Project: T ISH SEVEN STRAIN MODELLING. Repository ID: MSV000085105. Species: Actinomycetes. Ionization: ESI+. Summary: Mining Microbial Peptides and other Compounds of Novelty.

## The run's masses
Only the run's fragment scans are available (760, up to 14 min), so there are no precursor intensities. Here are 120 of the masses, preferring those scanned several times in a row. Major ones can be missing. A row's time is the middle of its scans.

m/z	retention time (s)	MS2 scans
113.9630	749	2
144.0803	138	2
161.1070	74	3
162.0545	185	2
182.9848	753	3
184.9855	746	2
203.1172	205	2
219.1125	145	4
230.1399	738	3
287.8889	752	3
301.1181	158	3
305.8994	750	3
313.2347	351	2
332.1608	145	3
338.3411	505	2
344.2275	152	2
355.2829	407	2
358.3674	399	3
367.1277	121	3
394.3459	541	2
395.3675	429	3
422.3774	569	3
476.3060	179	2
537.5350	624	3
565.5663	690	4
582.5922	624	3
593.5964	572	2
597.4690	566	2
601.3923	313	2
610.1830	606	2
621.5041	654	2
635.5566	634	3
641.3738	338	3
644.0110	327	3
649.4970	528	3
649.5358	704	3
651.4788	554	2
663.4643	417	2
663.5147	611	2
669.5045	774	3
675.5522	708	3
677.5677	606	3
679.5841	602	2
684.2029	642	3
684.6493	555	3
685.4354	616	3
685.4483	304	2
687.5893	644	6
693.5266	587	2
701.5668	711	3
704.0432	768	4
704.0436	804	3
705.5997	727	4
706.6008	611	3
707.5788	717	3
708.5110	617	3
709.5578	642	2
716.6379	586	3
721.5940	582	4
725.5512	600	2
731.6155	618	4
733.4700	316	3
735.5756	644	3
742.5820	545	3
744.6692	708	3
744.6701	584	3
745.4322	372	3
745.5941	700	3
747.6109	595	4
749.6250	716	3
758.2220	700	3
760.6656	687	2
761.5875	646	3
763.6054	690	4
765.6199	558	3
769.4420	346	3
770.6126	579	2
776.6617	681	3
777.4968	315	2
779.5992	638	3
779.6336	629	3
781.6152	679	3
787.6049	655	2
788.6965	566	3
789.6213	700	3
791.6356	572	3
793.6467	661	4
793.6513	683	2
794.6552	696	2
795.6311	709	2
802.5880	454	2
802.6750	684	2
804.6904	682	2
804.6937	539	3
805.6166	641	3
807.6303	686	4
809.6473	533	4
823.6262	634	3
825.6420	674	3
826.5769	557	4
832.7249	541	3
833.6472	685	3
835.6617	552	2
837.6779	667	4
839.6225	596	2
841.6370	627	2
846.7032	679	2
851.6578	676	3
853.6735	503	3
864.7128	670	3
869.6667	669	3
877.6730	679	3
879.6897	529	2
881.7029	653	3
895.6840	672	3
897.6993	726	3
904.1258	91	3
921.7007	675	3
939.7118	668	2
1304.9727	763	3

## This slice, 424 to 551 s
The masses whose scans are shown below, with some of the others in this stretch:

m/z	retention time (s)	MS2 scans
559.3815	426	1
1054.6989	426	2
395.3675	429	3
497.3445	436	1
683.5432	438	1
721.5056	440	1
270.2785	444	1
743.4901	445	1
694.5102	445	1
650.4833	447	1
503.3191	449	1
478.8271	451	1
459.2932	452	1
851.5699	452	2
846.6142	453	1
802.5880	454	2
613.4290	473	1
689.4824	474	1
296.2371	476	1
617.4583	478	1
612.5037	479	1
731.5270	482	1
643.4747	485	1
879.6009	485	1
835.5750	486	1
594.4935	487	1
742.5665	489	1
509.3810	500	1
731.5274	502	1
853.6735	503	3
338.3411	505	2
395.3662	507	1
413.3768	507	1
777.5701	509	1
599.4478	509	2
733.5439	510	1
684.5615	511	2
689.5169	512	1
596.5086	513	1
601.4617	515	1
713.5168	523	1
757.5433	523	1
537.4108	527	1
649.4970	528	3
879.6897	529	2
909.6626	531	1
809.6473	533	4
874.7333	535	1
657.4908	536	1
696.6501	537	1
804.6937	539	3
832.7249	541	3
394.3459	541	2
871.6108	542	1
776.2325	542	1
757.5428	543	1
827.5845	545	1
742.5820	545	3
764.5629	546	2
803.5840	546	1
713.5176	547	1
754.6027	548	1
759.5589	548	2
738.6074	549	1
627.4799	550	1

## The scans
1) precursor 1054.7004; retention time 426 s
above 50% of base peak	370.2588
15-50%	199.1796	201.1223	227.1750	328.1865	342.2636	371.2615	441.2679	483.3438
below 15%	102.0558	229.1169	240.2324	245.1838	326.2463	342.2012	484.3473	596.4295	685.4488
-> Ion C53H96N7O14+, likely [M+H]+ of C53H95N7O14; structure open. Class: Carboxylic acids and derivatives.
Peaks:
102.0558: C4H8NO2+
199.1796: C11H23N2O+
201.1223: C9H17N2O3+
227.1750: C12H23N2O2+
229.1169: C10H17N2O4+
240.2324: C15H30NO+
326.2463: C22H32NO+
Candidates for C53H95N7O14 [M+H]+, with the chance of each:
10% Gageostatin B, CCC(C)CC(C)CCCCCC(O)CC(=O)NC(CCC(=O)O)C(=O)NC(CC(C)C)C(=O)NC(CC(C)C)C(=O)NC(C(=O)NC(CC(=O)O)C(=O)NC(CC(C)C)C(=O)NC(CC(C)C)C(=O)O)C(C)C
9% CCC(C)CCCCCCCCC(O)CC(=O)NC(CCC(=O)O)C(=O)NC(CC(C)C)C(=O)NC(CC(C)C)C(=O)NC(C(=O)NC(CC(=O)O)C(=O)NC(CC(C)C)C(=O)NC(CC(C)C)C(=O)O)C(C)C
8% CC(C)CCCCCCCCCC(O)CC(=O)NC(CCC(=O)O)C(=O)NC(CC(C)C)C(=O)NC(CC(C)C)C(=O)NC(C(=O)NC(CC(=O)O)C(=O)NC(CC(C)C)C(=O)NC(CC(C)C)C(=O)O)C(C)C
73% other

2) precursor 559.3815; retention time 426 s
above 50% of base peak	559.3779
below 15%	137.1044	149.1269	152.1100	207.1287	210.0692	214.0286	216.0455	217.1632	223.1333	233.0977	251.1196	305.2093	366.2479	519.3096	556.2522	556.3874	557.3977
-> Ion formula C28H56NaO9+; adduct and structure open. Another ion of the same compound would help confirm this.

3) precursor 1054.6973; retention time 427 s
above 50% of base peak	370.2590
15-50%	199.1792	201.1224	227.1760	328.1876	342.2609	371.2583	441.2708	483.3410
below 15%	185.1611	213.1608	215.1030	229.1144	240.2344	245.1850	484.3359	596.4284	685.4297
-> Ion C53H96N7O14+, likely [M+H]+ of C53H95N7O14; structure open. Class: Carboxylic acids and derivatives.
Peaks:
199.1792: C11H23N2O+
201.1224: C9H17N2O3+
213.1608: C11H21N2O2+
227.1760: C12H23N2O2+
229.1144: C5H17N4O6+
245.1850: C12H25N2O3+
Candidates for C53H95N7O14 [M+H]+, with the chance of each:
10% Gageostatin B, CCC(C)CC(C)CCCCCC(O)CC(=O)NC(CCC(=O)O)C(=O)NC(CC(C)C)C(=O)NC(CC(C)C)C(=O)NC(C(=O)NC(CC(=O)O)C(=O)NC(CC(C)C)C(=O)NC(CC(C)C)C(=O)O)C(C)C
9% CCC(C)CCCCCCCCC(O)CC(=O)NC(CCC(=O)O)C(=O)NC(CC(C)C)C(=O)NC(CC(C)C)C(=O)NC(C(=O)NC(CC(=O)O)C(=O)NC(CC(C)C)C(=O)NC(CC(C)C)C(=O)O)C(C)C
8% CC(C)CCCCCCCCCC(O)CC(=O)NC(CCC(=O)O)C(=O)NC(CC(C)C)C(=O)NC(CC(C)C)C(=O)NC(C(=O)NC(CC(=O)O)C(=O)NC(CC(C)C)C(=O)NC(CC(C)C)C(=O)O)C(C)C
73% other

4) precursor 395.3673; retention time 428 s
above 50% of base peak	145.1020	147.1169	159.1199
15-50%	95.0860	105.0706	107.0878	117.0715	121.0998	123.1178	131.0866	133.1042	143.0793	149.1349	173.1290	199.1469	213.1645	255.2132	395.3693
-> Ion formula probably C29H47+. Class: Steroids and steroid derivatives.
Peaks:
95.0860: C7H11+
105.0706: C8H9+
121.0998: C9H13+
123.1178: C9H15+
131.0866: C10H11+
145.1020: C11H13+
147.1169: C11H15+
199.1469: C15H19+
213.1645: C16H21+
395.3693: C29H47+ precursor
Candidates, with the chance of each:
19% Ikshusterol, CCC(CCC(C)C1CCC2C3C(O)C=C4CC(O)CCC4(C)C3CCC12C)C(C)C as [M+H-2H2O]+
4% Stigmast-4-ene-3,6-diol, CCC(CCC(C)C1CCC2C3CC(O)C4=CC(O)CCC4(C)C3CCC12C)C(C)C as [M+H-2H2O]+
4% CCC(CCC(C)C1CCC2C3C=CC4=CC=CCC4(C)C3CCC12C)C(C)C as [M+H]+
73% other

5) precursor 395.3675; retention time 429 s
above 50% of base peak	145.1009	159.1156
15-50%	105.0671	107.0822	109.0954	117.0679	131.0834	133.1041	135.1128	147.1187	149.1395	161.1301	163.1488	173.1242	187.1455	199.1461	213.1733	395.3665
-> Ion formula probably C29H47+. Some main peaks are unassigned, so the spectrum may be mixed.

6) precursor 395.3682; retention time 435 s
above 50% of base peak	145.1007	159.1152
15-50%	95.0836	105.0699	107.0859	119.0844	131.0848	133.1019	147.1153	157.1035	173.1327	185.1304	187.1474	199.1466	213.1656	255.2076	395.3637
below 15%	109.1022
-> Ion formula probably C29H47+. Class: Steroids and steroid derivatives.
Peaks:
105.0699: C8H9+
107.0859: C8H11+
109.1022: C8H13+
119.0844: C9H11+
131.0848: C10H11+
133.1019: C10H13+
145.1007: C11H13+
147.1153: C11H15+
159.1152: C12H15+
173.1327: C13H17+
185.1304: C14H17+
187.1474: C14H19+
199.1466: C15H19+
395.3637: C29H47+ precursor
Candidates, with the chance of each:
19% Ikshusterol, CCC(CCC(C)C1CCC2C3C(O)C=C4CC(O)CCC4(C)C3CCC12C)C(C)C as [M+H-2H2O]+
4% Stigmast-4-ene-3,6-diol, CCC(CCC(C)C1CCC2C3CC(O)C4=CC(O)CCC4(C)C3CCC12C)C(C)C as [M+H-2H2O]+
4% CCC(CCC(C)C1CCC2C3C=CC4=CC=CCC4(C)C3CCC12C)C(C)C as [M+H]+
73% other

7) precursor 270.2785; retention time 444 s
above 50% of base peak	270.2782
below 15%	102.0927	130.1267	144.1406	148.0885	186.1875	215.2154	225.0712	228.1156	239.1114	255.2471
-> Ion formula probably C17H36NO+.

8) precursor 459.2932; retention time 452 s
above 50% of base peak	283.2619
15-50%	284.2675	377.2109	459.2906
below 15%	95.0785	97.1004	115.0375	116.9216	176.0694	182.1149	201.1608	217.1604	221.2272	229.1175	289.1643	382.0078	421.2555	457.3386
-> Precursor loses C6H8O6 to 283.2619. By mass alone: 97.1004 C7H13+.

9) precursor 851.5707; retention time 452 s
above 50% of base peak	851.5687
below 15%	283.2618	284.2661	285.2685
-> Ion formula probably C42H84NaO15+.
Peaks:
283.2618: C18H35O2+
851.5687: C42H84NaO15+ precursor
Candidates for C42H84O15 [M+Na]+, with the chance of each:
48% CCCCCCCCCCCCCCCC(=O)OCCOCCOCCOCCOCCOCCOCCOCCOCCOCCOCCOCCOCCO
52% other

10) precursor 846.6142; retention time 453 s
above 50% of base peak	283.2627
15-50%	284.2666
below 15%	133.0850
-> Likely CCCCCCCCCCCCCCCC(=O)OCCOCCOCCOCCOCCOCCOCCOCCOCCOCCOCCOCCOCCO or a close isomer (C42H84O15, [M+NH4]+). Class: Fatty Acyls.
Peaks:
133.0850: C6H13O3+
283.2627: C18H35O2+

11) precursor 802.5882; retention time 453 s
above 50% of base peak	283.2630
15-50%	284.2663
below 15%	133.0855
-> Likely CCCCCCCCCCCCCCCC(=O)OCCOCCOCCOCCOCCOCCOCCOCCOCCOCCOCCOCCO or a close isomer (C40H80O14, [M+NH4]+).
Peaks:
133.0855: C6H13O3+
283.2630: C18H35O2+

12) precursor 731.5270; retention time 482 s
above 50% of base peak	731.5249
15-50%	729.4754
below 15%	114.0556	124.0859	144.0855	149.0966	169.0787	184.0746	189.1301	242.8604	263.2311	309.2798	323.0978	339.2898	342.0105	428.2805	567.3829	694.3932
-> By mass alone: 149.0966 C10H13O+, 114.0556 C5H8NO2+.

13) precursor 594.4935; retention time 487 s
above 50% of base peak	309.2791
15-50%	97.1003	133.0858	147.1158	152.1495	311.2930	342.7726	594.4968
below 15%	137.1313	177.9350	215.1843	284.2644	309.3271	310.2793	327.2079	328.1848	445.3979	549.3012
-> Ion formula probably C32H68NO8+. Another ion of the same compound would help confirm this.

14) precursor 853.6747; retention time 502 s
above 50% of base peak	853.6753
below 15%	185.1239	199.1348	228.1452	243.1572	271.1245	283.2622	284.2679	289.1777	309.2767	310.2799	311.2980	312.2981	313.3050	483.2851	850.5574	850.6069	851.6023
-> Ion formula probably C50H93O10+.

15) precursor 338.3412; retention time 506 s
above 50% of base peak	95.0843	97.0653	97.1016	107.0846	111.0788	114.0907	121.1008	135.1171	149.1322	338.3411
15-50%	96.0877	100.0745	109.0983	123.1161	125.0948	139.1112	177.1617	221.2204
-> Ion C22H44NO+, likely [M+H]+ of C22H43NO; structure open. Class: Fatty Acyls.
Peaks:
95.0843: C7H11+
97.0653: C6H9O+
97.1016: C7H13+
100.0745: C5H10NO+
107.0846: C8H11+
111.0788: C7H11O+
114.0907: C6H12NO+
121.1008: C9H13+
123.1161: C9H15+
125.0948: C8H13O+
135.1171: C10H15+
139.1112: C9H15O+
149.1322: C11H17+
338.3411: C22H44NO+ precursor

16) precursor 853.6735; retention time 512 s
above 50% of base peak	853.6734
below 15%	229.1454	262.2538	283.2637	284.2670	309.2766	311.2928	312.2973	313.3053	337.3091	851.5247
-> Ion formula probably C48H94NaO10+. Another ion of the same compound would help confirm this.

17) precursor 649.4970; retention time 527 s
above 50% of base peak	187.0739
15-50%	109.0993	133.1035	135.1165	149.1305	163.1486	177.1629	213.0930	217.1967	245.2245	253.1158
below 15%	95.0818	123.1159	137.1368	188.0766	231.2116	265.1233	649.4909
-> Ion C46H65O2+, likely [M+H]+ of C46H64O2; structure open.

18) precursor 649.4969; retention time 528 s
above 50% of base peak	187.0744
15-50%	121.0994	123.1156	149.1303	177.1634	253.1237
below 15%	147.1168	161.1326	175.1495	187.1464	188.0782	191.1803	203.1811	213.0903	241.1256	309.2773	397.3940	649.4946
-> Ion C46H65O2+, likely [M+H]+ of C46H64O2; structure open. Class: Prenol lipids.
Peaks:
123.1156: C9H15+
147.1168: C11H15+
161.1326: C12H17+
177.1634: C13H21+
187.0744: C12H11O2+
187.1464: C14H19+
191.1803: C14H23+
213.0903: C14H13O2+
253.1237: C17H17O2+
309.2773: C20H37O2+
649.4946: C46H65O2+ precursor
Candidates for C46H64O2 [M+H]+, with the chance of each:
46% menaquinone-7, CC(C)=CCCC(C)=CCCC(C)=CCCC(C)=CCCC(C)=CCCC(C)=CCCC(C)=CCC1=C(C)C(=O)c2ccccc2C1=O
11% CC(C)=CCCC(C)=CCCC(C)=CCCC(C)=CC(CC=C(C)CCC=C(C)CCC=C(C)C)C1=C(C)C(=O)c2ccccc2C1=O
43% other

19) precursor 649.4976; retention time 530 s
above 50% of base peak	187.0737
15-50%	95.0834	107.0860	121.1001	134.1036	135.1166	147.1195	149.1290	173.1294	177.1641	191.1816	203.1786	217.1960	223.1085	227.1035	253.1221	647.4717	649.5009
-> Ion formula probably C46H65O2+. Class: Prenol lipids.
Peaks:
107.0860: C8H11+
121.1001: C9H13+
135.1166: C10H15+
177.1641: C13H21+
187.0737: C12H11O2+
203.1786: C15H23+
217.1960: C16H25+
253.1221: C17H17O2+
649.5009: C46H65O2+ precursor
Candidates for C46H64O2 [M+H]+, with the chance of each:
34% menaquinone-7, CC(C)=CCCC(C)=CCCC(C)=CCCC(C)=CCCC(C)=CCCC(C)=CCCC(C)=CCC1=C(C)C(=O)c2ccccc2C1=O
66% other

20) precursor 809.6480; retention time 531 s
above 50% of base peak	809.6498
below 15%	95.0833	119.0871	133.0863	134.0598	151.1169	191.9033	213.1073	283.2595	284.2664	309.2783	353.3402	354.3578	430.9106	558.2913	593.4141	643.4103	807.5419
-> Ion formula probably C46H90NaO9+. Another ion of the same compound would help confirm this.

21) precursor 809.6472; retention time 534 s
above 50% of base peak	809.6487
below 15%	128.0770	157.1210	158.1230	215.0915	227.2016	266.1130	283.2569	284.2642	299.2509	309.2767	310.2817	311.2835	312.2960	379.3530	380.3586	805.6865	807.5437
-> Tentatively CCCCCCCCCCCCCCCCCC(=O)OCCOCCOCCOCCOCCOCCOC(=O)CCCCCCCCCCCCCCC or a related isomer (C46H90O9, [M+Na]+). Another ion of the same compound would help confirm this.
Peaks:
157.1210: C9H17O2+
215.0915: C10H15O5+
227.2016: C14H27O2+
809.6487: C46H90NaO9+ precursor

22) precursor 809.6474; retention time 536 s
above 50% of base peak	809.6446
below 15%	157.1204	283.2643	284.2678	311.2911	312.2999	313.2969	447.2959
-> Tentatively CCCCCCCCCCCCCCCCCC(=O)OCCOCCOCCOCCOCCOCCOC(=O)CCCCCCCCCCCCCCC or a related isomer (C46H90O9, [M+Na]+). Another ion of the same compound would help confirm this.
Peaks:
283.2643: C18H35O2+
311.2911: C20H39O2+
447.2959: C23H43O8+
809.6446: C46H90NaO9+ precursor

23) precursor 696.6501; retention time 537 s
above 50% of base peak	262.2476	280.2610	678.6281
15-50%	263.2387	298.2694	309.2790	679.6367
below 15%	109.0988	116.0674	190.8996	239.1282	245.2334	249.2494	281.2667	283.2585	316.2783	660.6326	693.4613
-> A weak lead: Cer 43:1;O4, C43H85NO5, [M+H]+.

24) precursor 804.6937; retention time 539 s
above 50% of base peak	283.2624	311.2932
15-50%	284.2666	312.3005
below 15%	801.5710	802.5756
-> Likely CCCCCCCCCCCCCCCCCC(=O)OCCOCCOCCOCCOCCOCCOC(=O)CCCCCCCCCCCCCCC or a close isomer (C46H90O9, [M+NH4]+).
Peaks:
283.2624: C18H35O2+
311.2932: C20H39O2+

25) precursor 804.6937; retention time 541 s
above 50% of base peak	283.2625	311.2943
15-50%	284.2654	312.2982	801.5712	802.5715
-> Likely CCCCCCCCCCCCCCCCCC(=O)OCCOCCOCCOCCOCCOCCOC(=O)CCCCCCCCCCCCCCC or a close isomer (C46H90O9, [M+NH4]+).
Peaks:
283.2625: C18H35O2+
311.2943: C20H39O2+

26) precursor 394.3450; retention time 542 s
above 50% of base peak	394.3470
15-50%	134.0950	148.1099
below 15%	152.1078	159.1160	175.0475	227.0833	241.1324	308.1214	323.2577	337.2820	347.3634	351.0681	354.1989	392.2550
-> Ion formula probably C28H44N+.

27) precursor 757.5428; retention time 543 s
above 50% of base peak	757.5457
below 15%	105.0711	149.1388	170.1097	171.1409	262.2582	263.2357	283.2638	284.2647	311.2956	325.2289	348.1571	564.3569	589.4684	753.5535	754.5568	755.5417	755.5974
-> By mass alone: 149.1388 C5H17N4O+.

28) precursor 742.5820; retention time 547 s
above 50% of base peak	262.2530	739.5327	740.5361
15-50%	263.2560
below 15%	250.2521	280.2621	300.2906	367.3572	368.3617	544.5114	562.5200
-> Ion C42H80NO9+, likely [M+H]+ of C42H79NO9; structure open.

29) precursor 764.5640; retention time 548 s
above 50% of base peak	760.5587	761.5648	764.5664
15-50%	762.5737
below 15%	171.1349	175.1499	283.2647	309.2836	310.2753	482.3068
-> Appears at about the same time as scan 28, and together they fit one molecule, C42H79NO9, as [M+H]+ there and [M+Na]+ here. That would make the ion C42H79NNaO9+.

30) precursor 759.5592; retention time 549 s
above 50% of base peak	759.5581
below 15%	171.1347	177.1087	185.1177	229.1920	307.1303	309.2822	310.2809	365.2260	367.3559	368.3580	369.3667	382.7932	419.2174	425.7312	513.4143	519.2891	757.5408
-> Ion formula C40H80NaO11+; adduct and structure open. Another ion of the same compound would help confirm this.

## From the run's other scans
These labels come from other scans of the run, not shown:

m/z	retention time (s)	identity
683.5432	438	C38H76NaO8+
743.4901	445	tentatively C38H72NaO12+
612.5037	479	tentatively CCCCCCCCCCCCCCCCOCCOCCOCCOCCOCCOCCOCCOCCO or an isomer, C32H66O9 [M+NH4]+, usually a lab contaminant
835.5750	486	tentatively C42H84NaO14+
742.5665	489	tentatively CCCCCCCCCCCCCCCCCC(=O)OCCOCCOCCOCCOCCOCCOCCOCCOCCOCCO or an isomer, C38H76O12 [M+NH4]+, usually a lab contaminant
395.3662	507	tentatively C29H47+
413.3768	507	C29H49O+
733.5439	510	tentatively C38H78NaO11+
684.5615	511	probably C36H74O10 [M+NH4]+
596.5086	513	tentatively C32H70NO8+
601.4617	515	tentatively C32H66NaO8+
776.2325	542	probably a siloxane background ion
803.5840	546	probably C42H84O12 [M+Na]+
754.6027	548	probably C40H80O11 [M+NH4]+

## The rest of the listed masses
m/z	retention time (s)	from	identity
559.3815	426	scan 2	probably C28H56NaO9+
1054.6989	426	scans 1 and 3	probably C53H95N7O14 [M+H]+
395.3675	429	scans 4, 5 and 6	tentatively C29H47+
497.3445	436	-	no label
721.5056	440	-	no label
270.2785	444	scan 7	tentatively C17H36NO+
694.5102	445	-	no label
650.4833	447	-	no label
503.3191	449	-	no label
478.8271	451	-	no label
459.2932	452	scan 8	no label
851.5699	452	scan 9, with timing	probably [M+Na]+ of the molecule that gives 846.6142 (C42H84O15), usually a lab contaminant
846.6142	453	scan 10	likely CCCCCCCCCCCCCCCC(=O)OCCOCCOCCOCCOCCOCCOCCOCCOCCOCCOCCOCCOCCO or an isomer, C42H84O15 [M+NH4]+, usually a lab contaminant
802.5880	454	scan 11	likely CCCCCCCCCCCCCCCC(=O)OCCOCCOCCOCCOCCOCCOCCOCCOCCOCCOCCOCCO or an isomer, C40H80O14 [M+NH4]+, usually a lab contaminant
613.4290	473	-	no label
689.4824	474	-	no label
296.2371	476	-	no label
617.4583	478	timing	probably [M+Na]+ of the molecule that gives 612.5037 (tentatively CCCCCCCCCCCCCCCCOCCOCCOCCOCCOCCOCCOCCOCCO or an isomer), usually a lab contaminant
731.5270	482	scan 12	no label
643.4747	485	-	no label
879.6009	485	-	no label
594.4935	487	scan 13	tentatively C32H68NO8+
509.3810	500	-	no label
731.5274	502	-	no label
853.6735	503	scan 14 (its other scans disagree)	tentatively C50H93O10+
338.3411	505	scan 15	probably C22H43NO [M+H]+
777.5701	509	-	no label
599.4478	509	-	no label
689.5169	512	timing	probably [M+Na]+ of the molecule that gives 684.5615 (C36H74O10)
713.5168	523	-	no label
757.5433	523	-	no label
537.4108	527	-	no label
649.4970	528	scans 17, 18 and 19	probably C46H64O2 [M+H]+
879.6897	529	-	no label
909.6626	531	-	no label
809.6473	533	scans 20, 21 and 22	tentatively CCCCCCCCCCCCCCCCCC(=O)OCCOCCOCCOCCOCCOCCOC(=O)CCCCCCCCCCCCCCC or an isomer, C46H90O9 [M+Na]+, usually a lab contaminant
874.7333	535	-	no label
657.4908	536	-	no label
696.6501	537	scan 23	tentatively Cer 43:1;O4, C43H85NO5 [M+H]+
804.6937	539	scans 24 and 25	likely CCCCCCCCCCCCCCCCCC(=O)OCCOCCOCCOCCOCCOCCOC(=O)CCCCCCCCCCCCCCC or an isomer, C46H90O9 [M+NH4]+, usually a lab contaminant
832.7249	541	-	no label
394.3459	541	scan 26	tentatively C28H44N+
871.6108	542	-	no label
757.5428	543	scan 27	no label
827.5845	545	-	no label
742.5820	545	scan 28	probably C42H79NO9 [M+H]+
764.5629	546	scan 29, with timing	probably [M+Na]+ of the molecule that gives 742.5820 (C42H79NO9)
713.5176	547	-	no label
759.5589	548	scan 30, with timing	probably [M+Na]+ of the molecule that gives 754.6027 (C40H80O11)
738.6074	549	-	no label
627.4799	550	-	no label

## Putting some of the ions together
- At 453 s, 2 masses probably come from one molecule, likely CCCCCCCCCCCCCCCC(=O)OCCOCCOCCOCCOCCOCCOCCOCCOCCOCCOCCOCCOCCO or an isomer (C42H84O15), usually a lab contaminant: 846.6142 [M+NH4]+ and 851.5699 [M+Na]+.
- At 479 s, 2 masses probably come from one molecule, tentatively CCCCCCCCCCCCCCCCOCCOCCOCCOCCOCCOCCOCCOCCO or an isomer (C32H66O9), usually a lab contaminant: 612.5037 [M+NH4]+ and 617.4583 [M+Na]+.
- At 511 s, 2 masses probably come from one molecule, C36H74O10: 684.5615 [M+NH4]+ and 689.5169 [M+Na]+.
- At 545 s, 2 masses probably come from one molecule, C42H79NO9: 742.5820 [M+H]+ and 764.5629 [M+Na]+.
- At 548 s, 2 masses probably come from one molecule, C40H80O11: 754.6027 [M+NH4]+ and 759.5589 [M+Na]+.